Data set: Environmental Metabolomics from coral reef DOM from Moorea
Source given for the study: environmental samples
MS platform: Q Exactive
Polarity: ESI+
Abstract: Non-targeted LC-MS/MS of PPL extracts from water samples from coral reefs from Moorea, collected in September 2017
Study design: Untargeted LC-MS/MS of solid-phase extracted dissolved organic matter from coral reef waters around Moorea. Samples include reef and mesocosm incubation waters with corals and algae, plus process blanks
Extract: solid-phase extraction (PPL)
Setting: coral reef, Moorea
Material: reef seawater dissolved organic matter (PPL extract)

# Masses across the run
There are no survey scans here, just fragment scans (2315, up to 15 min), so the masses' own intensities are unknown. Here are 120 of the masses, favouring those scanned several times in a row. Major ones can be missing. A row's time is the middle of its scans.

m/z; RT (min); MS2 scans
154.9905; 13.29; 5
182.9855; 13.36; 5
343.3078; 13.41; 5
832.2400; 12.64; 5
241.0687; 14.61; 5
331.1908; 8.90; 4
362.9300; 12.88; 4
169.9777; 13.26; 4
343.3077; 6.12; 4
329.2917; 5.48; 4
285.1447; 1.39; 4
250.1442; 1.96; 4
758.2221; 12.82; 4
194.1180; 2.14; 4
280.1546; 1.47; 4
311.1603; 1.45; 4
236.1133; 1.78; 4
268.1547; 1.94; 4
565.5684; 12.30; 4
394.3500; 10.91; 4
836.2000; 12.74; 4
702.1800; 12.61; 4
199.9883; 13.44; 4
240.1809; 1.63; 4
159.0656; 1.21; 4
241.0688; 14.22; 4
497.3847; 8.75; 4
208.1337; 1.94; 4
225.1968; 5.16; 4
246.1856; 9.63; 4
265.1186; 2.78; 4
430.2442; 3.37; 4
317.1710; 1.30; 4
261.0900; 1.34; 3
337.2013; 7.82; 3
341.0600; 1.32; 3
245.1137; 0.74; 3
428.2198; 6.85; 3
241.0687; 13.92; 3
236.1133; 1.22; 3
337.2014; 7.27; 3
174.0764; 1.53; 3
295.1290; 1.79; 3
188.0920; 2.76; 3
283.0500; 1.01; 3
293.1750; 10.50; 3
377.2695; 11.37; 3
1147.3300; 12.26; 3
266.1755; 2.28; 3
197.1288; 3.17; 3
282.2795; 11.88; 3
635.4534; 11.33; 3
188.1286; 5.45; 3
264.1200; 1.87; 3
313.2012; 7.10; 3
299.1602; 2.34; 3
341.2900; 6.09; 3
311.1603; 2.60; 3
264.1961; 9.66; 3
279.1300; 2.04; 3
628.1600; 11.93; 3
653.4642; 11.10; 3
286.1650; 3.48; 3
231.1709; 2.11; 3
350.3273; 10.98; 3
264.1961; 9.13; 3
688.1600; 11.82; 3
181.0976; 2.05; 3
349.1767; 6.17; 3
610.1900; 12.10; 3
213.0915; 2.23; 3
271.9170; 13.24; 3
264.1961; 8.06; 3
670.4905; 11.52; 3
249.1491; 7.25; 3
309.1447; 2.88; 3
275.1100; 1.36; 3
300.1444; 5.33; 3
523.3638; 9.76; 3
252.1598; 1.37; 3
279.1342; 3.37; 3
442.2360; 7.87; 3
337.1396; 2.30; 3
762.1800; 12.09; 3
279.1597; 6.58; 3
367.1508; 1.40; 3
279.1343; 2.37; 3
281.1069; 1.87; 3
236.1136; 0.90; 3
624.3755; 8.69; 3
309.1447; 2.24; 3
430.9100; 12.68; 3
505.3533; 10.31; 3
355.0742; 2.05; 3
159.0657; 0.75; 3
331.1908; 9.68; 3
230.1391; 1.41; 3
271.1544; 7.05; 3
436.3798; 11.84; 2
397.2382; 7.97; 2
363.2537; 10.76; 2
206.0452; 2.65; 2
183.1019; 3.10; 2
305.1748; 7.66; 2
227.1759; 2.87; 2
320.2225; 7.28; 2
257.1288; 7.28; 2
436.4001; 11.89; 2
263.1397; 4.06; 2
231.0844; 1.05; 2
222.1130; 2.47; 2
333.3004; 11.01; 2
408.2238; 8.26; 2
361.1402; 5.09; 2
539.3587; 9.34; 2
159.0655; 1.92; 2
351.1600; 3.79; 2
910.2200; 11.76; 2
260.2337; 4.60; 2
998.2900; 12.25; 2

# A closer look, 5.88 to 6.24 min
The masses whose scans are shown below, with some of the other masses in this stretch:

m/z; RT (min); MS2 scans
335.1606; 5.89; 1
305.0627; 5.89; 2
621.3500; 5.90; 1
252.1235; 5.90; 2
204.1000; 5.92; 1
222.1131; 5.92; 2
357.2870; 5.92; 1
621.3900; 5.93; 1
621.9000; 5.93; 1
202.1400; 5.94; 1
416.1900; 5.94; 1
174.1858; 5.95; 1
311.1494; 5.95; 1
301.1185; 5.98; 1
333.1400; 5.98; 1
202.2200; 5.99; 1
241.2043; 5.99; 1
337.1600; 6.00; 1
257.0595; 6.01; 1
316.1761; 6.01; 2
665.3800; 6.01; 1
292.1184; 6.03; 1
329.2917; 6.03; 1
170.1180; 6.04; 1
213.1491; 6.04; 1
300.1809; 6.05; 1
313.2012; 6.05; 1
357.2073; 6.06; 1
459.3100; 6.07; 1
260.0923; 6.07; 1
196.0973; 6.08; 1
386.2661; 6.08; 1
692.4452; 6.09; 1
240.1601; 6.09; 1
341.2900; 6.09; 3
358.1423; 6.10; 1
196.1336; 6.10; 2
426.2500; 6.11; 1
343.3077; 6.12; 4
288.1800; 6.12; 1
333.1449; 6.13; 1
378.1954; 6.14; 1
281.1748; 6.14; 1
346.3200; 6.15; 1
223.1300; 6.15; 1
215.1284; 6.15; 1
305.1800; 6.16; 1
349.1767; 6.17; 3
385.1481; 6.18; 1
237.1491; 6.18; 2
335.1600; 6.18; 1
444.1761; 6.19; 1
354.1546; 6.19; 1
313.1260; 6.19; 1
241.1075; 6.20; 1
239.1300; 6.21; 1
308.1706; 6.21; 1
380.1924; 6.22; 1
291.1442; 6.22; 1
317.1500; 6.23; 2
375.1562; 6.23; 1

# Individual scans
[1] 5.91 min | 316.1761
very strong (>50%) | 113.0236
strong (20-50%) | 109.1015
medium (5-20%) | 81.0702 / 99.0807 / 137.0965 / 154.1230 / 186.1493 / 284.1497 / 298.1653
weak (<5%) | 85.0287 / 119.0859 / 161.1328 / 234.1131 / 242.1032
C15H26NO6+; most likely C15H25NO6 as [M+H]+. No structure assigned.
Peak formulas, by exact mass:
81.0702 C6H9+
85.0287 C4H5O2+
99.0807 C6H11O+
109.1015 C8H13+
113.0236 C5H5O3+
137.0965 C9H13O+
154.1230 C9H16NO+
161.1328 C12H17+
186.1493 C10H20NO2+
234.1131 C13H16NO3+
284.1497 C14H22NO5+
298.1653 C15H24NO5+

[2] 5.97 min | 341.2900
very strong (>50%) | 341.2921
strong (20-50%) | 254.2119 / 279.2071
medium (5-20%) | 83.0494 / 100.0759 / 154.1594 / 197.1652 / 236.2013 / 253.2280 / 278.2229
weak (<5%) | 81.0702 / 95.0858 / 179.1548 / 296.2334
By mass alone: 154.1594 C10H20N+, 100.0759 C5H10NO+, 95.0858 C7H11+, 83.0494 C5H7O+, 81.0702 C6H9+.

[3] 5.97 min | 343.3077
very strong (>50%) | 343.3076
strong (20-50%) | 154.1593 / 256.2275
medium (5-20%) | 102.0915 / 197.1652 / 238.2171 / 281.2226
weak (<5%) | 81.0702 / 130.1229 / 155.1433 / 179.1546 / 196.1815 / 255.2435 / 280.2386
Best ion formula, uncertain: C18H39N4O2+. This ion alone may not settle the call.
Peak formulas, by exact mass:
81.0702 C6H9+
102.0915 C5H12NO+
130.1229 C7H16NO+
154.1593 C10H20N+
155.1433 C10H19O+
179.1546 C11H19N2+
196.1815 C11H22N3+
197.1652 C11H21N2O+
238.2171 C15H28NO+
255.2435 C15H31N2O+
256.2275 C15H30NO2+
280.2386 C16H30N3O+
343.3076 C18H39N4O2+ precursor

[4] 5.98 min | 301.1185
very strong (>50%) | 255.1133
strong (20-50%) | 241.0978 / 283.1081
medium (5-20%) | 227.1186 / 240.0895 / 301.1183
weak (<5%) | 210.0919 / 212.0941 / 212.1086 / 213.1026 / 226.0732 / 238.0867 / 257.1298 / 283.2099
Composition C16H17N2O4+; not identified further.
Peak formulas, by exact mass:
213.1026 C13H13N2O+
227.1186 C14H15N2O+
241.0978 C14H13N2O2+
255.1133 C15H15N2O2+
283.1081 C16H15N2O3+
301.1183 C16H17N2O4+ precursor

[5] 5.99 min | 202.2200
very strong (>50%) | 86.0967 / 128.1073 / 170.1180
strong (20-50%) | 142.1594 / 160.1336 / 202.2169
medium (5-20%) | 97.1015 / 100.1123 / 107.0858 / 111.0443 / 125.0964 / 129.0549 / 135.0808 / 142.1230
No confident match or formula.

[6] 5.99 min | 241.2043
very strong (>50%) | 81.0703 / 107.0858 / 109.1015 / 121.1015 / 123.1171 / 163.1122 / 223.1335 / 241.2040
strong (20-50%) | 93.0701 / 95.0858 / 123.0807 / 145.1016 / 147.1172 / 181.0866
No confident match or formula.

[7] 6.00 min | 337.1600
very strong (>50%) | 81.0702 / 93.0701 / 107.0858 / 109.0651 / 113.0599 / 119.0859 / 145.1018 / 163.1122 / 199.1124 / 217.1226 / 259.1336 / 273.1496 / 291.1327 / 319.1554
Likely calcium adduct ion: CaC13H31NO4S+. This scan alone may not settle the call.

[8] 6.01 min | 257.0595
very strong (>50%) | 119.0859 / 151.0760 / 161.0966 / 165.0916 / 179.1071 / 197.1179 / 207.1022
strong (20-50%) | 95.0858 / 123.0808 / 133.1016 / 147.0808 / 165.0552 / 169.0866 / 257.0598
By mass alone: 169.0866 C9H13O3+, 165.0916 C10H13O2+, 151.0760 C9H11O2+, 133.1016 C10H13+, 123.0808 C8H11O+, 119.0859 C9H11+, 95.0858 C7H11+.

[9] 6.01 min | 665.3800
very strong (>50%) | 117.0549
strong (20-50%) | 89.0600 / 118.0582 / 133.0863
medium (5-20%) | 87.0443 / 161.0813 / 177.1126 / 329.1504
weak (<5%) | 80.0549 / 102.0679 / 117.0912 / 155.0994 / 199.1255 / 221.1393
C28H58NO16+; most likely C28H54O16 as [M+NH4]+. No structure assigned. The selected precursor is its M+1 isotope peak.

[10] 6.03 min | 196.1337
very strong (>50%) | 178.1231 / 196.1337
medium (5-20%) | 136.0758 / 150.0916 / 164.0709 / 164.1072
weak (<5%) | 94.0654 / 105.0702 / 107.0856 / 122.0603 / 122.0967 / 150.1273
Composition C11H18NO2+; not identified further.
Peak formulas, by exact mass:
136.0758 C8H10NO+
150.0916 C9H12NO+
164.1072 C10H14NO+
178.1231 C11H16NO+
196.1337 C11H18NO2+ precursor

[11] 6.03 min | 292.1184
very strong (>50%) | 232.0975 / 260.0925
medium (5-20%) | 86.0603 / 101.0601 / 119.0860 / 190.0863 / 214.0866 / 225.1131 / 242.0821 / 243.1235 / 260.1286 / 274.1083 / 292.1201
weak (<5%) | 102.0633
Composition C15H18NO5+; not identified further.
Peak formulas, by exact mass:
86.0603 C4H8NO+
101.0601 C5H9O2+
119.0860 C9H11+
190.0863 C11H12NO2+
214.0866 C13H12NO2+
225.1131 C12H17O4+
232.0975 C13H14NO3+
242.0821 C14H12NO3+
260.0925 C14H14NO4+
274.1083 C15H16NO4+
292.1201 C15H18NO5+ precursor

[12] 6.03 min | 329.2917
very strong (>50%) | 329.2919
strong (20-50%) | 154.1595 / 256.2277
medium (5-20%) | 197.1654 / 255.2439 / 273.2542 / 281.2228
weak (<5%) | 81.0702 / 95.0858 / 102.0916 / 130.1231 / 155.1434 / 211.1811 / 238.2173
By mass alone: 154.1595 C10H20N+, 130.1231 C7H16NO+, 102.0916 C5H12NO+, 95.0858 C7H11+, 81.0702 C6H9+. Formula candidates: C17H37N4O2+, score 0.40.

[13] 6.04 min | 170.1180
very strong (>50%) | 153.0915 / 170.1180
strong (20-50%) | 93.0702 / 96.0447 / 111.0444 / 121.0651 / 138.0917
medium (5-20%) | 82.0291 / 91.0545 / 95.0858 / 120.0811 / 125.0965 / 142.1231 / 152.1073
Composition C9H16NO2+; not identified further.
Peak formulas, by exact mass:
82.0291 C4H4NO+
91.0545 C7H7+
93.0702 C7H9+
95.0858 C7H11+
96.0447 C5H6NO+
111.0444 C6H7O2+
120.0811 C8H10N+
121.0651 C8H9O+
125.0965 C8H13O+
138.0917 C8H12NO+
142.1231 C8H16NO+
152.1073 C9H14NO+
153.0915 C9H13O2+
170.1180 C9H16NO2+ precursor

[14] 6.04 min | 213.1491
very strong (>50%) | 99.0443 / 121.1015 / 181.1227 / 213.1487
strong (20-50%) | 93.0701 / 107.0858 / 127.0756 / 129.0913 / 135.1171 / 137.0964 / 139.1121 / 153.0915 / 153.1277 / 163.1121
Composition C12H21O3+; not identified further.
Peak formulas, by exact mass:
93.0701 C7H9+
99.0443 C5H7O2+
107.0858 C8H11+
121.1015 C9H13+
127.0756 C7H11O2+
129.0913 C7H13O2+
135.1171 C10H15+
137.0964 C9H13O+
139.1121 C9H15O+
153.0915 C9H13O2+
153.1277 C10H17O+
163.1121 C11H15O+
181.1227 C11H17O2+
213.1487 C12H21O3+ precursor

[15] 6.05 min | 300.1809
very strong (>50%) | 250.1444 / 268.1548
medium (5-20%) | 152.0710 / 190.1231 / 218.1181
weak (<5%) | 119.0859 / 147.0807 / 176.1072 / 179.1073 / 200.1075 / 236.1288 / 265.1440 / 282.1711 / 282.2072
Composition C15H26NO5+; not identified further.
Peak formulas, by exact mass:
147.0807 C10H11O+
152.0710 C8H10NO2+
190.1231 C12H16NO+
218.1181 C13H16NO2+
250.1444 C14H20NO3+
268.1548 C14H22NO4+

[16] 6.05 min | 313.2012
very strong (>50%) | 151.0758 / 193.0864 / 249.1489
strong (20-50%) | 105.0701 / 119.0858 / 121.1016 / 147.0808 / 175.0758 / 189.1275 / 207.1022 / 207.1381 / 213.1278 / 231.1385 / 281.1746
C17H29O5+; most likely C17H28O5 as [M+H]+. No structure assigned.
Ranked candidates for C17H28O5 [M+H]+:
Arteether, CCOC1OC2OC3(C)CCC4C(C)CCC(C1C)C24OO3 (0.11)
methyl 9-(2-methoxy-3,4-dimethyl-5-oxofuran-2-yl)nonanoate, COC(=O)CCCCCCCCC1(OC)OC(=O)C(C)=C1C (0.10)
other (0.79)
Peak formulas, by exact mass:
105.0701 C8H9+
119.0858 C9H11+
121.1016 C9H13+
147.0808 C10H11O+
151.0758 C9H11O2+
207.1381 C13H19O2+
213.1278 C15H17O+
231.1385 C15H19O2+
249.1489 C15H21O3+
281.1746 C16H25O4+

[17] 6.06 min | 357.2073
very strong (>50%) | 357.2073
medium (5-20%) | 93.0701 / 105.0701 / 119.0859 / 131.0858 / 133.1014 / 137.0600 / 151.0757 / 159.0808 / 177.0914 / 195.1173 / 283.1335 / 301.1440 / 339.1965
Composition C22H29O4+; not identified further.
Peak formulas, by exact mass:
93.0701 C7H9+
105.0701 C8H9+
119.0859 C9H11+
131.0858 C10H11+
133.1014 C10H13+
137.0600 C8H9O2+
151.0757 C9H11O2+
159.0808 C11H11O+
177.0914 C11H13O2+
195.1173 C15H15+
283.1335 C18H19O3+
301.1440 C18H21O4+
339.1965 C22H27O3+
357.2073 C22H29O4+ precursor

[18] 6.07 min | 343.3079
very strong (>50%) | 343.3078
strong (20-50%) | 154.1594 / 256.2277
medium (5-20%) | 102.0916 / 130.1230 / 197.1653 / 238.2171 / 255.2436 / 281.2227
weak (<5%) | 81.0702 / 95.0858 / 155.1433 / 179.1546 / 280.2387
By mass alone: 154.1594 C10H20N+, 130.1230 C7H16NO+, 102.0916 C5H12NO+, 95.0858 C7H11+, 81.0702 C6H9+.

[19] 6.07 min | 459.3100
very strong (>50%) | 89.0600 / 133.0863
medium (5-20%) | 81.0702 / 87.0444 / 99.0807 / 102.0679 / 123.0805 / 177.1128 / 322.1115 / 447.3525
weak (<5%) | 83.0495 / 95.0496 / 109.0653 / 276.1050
By mass alone: 133.0863 C6H13O3+, 123.0805 C8H11O+, 99.0807 C6H11O+, 89.0600 C4H9O2+, 87.0444 C4H7O2+, 81.0702 C6H9+. Possible markers: 133.0863 (polyethylene glycol unit), 89.0600 (polyethylene glycol unit).

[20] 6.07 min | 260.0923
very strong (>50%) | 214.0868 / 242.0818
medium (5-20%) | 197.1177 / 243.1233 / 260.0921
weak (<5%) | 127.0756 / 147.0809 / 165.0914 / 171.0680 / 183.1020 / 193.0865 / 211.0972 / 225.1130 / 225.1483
Composition C14H14NO4+; not identified further.
Peak formulas, by exact mass:
214.0868 C13H12NO2+
242.0818 C14H12NO3+
260.0921 C14H14NO4+ precursor

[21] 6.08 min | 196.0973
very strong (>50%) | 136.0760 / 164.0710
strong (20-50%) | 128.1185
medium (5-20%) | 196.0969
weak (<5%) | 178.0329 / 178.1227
Composition C10H14NO3+; not identified further.
Peak formulas, by exact mass:
136.0760 C8H10NO+
164.0710 C9H10NO2+
196.0969 C10H14NO3+ precursor

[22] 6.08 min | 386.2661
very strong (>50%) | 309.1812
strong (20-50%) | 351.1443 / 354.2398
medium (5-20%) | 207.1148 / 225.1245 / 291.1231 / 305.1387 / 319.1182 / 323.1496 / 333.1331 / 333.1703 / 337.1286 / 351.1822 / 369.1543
Losses from the precursor: CH4O to 354.2398.

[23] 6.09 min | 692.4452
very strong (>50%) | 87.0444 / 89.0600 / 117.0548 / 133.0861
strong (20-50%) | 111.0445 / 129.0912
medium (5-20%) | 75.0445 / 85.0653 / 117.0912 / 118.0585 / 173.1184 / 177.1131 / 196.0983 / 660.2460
By mass alone: 133.0861 C6H13O3+, 129.0912 C7H13O2+, 117.0912 C6H13O2+, 117.0548 C5H9O3+, 111.0445 C6H7O2+, 89.0600 C4H9O2+, 87.0444 C4H7O2+, 85.0653 C5H9O+, 75.0445 C3H7O2+. Possible markers: 133.0861 (polyethylene glycol unit), 89.0600 (polyethylene glycol unit).

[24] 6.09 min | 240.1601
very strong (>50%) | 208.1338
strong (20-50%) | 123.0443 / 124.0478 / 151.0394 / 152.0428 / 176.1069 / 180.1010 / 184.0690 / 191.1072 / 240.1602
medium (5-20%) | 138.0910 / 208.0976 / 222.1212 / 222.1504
Composition C13H22NO3+; not identified further.
Peak formulas, by exact mass:
123.0443 C7H7O2+
138.0910 C8H12NO+
176.1069 C11H14NO+
191.1072 C12H15O2+
208.1338 C12H18NO2+
240.1602 C13H22NO3+ precursor

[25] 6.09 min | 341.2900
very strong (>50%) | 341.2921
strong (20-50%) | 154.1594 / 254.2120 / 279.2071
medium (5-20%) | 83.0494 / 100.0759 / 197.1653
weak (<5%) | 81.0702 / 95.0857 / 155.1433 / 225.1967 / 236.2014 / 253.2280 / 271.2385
By mass alone: 154.1594 C10H20N+, 100.0759 C5H10NO+, 95.0857 C7H11+, 83.0494 C5H7O+, 81.0702 C6H9+.

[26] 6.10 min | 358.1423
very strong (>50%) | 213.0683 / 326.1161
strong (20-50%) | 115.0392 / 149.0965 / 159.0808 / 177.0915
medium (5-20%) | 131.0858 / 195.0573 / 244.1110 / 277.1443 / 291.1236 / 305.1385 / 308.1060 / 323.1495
Best ion formula, uncertain: C21H21NNaO3+. This ion alone may not settle the call.
Peak formulas, by exact mass:
115.0392 C5H7O3+
131.0858 C10H11+
149.0965 C10H13O+
159.0808 C11H11O+
177.0915 C11H13O2+
244.1110 C16H15NNa+
291.1236 C17H18NNaO2+•
305.1385 C18H20NNaO2+•
326.1161 C20H17NNaO2+

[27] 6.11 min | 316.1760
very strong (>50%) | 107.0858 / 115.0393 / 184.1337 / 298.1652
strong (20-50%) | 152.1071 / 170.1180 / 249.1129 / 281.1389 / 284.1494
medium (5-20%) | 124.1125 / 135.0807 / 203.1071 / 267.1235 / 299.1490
Composition C15H26NO6+; not identified further.
Peak formulas, by exact mass:
107.0858 C8H11+
115.0393 C5H7O3+
124.1125 C8H14N+
135.0807 C9H11O+
152.1071 C9H14NO+
170.1180 C9H16NO2+
184.1337 C10H18NO2+
203.1071 C13H15O2+
249.1129 C14H17O4+
267.1235 C14H19O5+
281.1389 C15H21O5+
284.1494 C14H22NO5+
298.1652 C15H24NO5+
299.1490 C15H23O6+

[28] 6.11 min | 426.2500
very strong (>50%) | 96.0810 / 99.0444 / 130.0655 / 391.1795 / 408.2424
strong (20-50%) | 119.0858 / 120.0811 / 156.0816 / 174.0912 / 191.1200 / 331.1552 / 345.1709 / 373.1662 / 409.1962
Best ion formula, uncertain: C22H36NO7+. This scan alone may not settle the call.
Peak formulas, by exact mass:
96.0810 C6H10N+
99.0444 C5H7O2+
119.0858 C9H11+
120.0811 C8H10N+
130.0655 C9H8N+
156.0816 C11H10N+
174.0912 C11H12NO+
331.1552 C19H23O5+
345.1709 C20H25O5+

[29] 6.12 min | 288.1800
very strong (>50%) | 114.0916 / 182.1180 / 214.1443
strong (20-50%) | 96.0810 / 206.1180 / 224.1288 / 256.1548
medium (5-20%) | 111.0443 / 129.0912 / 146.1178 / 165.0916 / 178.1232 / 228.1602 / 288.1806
C14H26NO5+; most likely C14H25NO5 as [M+H]+. No structure assigned. Likely class: Fatty Acyls.
Ranked candidates for C14H25NO5 [M+H]+:
COC(=O)CCCCCNC(=O)CCCCCC(=O)O (in silico) (0.10)
COC(=O)CCCCCNC(=O)CCCCC(=O)OC (in silico) (0.05)
other (0.85)
Peak formulas, by exact mass:
96.0810 C6H10N+
111.0443 C6H7O2+
114.0916 C6H12NO+
129.0912 C7H13O2+
146.1178 C7H16NO2+
178.1232 C11H16NO+
182.1180 C10H16NO2+
206.1180 C12H16NO2+
214.1443 C11H20NO3+
224.1288 C12H18NO3+
228.1602 C12H22NO3+
256.1548 C13H22NO4+
288.1806 C14H26NO5+ precursor

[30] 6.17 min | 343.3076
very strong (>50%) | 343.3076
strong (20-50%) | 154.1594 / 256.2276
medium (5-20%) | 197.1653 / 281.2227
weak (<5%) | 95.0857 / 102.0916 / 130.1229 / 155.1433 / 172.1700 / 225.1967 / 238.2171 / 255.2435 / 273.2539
By mass alone: 172.1700 C10H22NO+, 154.1594 C10H20N+, 130.1229 C7H16NO+, 102.0916 C5H12NO+, 95.0857 C7H11+. Formula candidates: C18H39N4O2+, score 0.36.

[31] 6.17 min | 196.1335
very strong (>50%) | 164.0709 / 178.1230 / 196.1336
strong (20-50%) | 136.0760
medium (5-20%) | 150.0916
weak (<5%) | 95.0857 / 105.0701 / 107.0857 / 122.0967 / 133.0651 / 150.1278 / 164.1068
Composition C11H18NO2+; not identified further.
Peak formulas, by exact mass:
136.0760 C8H10NO+
150.0916 C9H12NO+
178.1230 C11H16NO+
196.1336 C11H18NO2+ precursor

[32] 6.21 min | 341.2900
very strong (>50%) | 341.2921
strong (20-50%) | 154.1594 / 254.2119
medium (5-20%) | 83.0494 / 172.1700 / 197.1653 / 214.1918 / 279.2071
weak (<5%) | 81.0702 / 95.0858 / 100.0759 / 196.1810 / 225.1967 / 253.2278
By mass alone: 172.1700 C10H22NO+, 154.1594 C10H20N+, 100.0759 C5H10NO+, 95.0858 C7H11+, 83.0494 C5H7O+, 81.0702 C6H9+.

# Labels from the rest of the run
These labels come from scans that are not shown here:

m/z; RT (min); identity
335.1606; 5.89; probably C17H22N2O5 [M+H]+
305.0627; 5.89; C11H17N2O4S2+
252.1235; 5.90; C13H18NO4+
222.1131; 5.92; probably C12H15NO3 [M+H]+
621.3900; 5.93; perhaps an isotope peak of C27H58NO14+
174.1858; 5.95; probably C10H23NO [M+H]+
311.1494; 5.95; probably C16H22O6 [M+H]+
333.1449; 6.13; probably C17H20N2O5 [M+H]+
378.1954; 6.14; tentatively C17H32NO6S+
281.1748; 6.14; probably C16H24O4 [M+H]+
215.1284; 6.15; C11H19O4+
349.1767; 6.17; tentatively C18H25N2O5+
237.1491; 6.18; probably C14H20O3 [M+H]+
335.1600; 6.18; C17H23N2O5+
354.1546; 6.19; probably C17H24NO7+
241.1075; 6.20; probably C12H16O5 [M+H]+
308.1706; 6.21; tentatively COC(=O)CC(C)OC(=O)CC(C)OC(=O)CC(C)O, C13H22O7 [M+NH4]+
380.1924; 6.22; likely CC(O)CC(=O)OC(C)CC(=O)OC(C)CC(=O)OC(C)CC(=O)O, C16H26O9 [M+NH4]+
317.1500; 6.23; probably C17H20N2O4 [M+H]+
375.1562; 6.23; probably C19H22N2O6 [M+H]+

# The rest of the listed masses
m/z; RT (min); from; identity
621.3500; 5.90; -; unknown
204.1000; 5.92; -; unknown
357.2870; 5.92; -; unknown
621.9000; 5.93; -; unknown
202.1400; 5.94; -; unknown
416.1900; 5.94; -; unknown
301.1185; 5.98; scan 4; C16H17N2O4+
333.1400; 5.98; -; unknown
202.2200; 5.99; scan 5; unknown
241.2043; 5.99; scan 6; unknown
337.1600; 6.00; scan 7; probably a calcium adduct ion
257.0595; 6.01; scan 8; unknown
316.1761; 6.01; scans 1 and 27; probably C15H25NO6 [M+H]+
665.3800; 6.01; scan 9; perhaps an isotope peak of C28H58NO16+
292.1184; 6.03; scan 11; C15H18NO5+
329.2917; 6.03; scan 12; unknown
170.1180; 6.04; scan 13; C9H16NO2+
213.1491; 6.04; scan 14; C12H21O3+
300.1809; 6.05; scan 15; C15H26NO5+
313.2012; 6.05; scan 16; probably C17H28O5 [M+H]+
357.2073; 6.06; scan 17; C22H29O4+
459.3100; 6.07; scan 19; unknown
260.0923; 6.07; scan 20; C14H14NO4+
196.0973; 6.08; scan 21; C10H14NO3+
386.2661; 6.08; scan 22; unknown
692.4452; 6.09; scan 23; unknown
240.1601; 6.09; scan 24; C13H22NO3+
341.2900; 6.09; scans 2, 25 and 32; unknown
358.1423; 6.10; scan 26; tentatively C21H21NNaO3+
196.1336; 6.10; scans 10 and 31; C11H18NO2+
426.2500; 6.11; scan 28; tentatively C22H36NO7+
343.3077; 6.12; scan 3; tentatively C18H39N4O2+
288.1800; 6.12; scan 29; probably C14H25NO5 [M+H]+
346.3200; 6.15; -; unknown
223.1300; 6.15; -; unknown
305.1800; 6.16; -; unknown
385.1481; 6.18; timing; probably [M+Na]+ of the molecule that gives 380.1924 (C16H26O9)
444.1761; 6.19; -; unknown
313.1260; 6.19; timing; probably [M+Na]+ of the molecule that gives 308.1706 (tentatively COC(=O)CC(C)OC(=O)CC(C)OC(=O)CC(C)O)
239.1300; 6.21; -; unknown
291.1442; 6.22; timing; probably [M+H]+ of the molecule that gives 308.1706 (tentatively COC(=O)CC(C)OC(=O)CC(C)OC(=O)CC(C)O)

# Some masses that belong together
- At 6.21 min, 3 masses probably come from one molecule, tentatively COC(=O)CC(C)OC(=O)CC(C)OC(=O)CC(C)O (C13H22O7): 308.1706 [M+NH4]+, 291.1442 [M+H]+ and 313.1260 [M+Na]+.
- At 6.22 min, 2 masses probably come from one molecule, likely CC(O)CC(=O)OC(C)CC(=O)OC(C)CC(=O)OC(C)CC(=O)O (C16H26O9): 380.1924 [M+NH4]+ and 385.1481 [M+Na]+.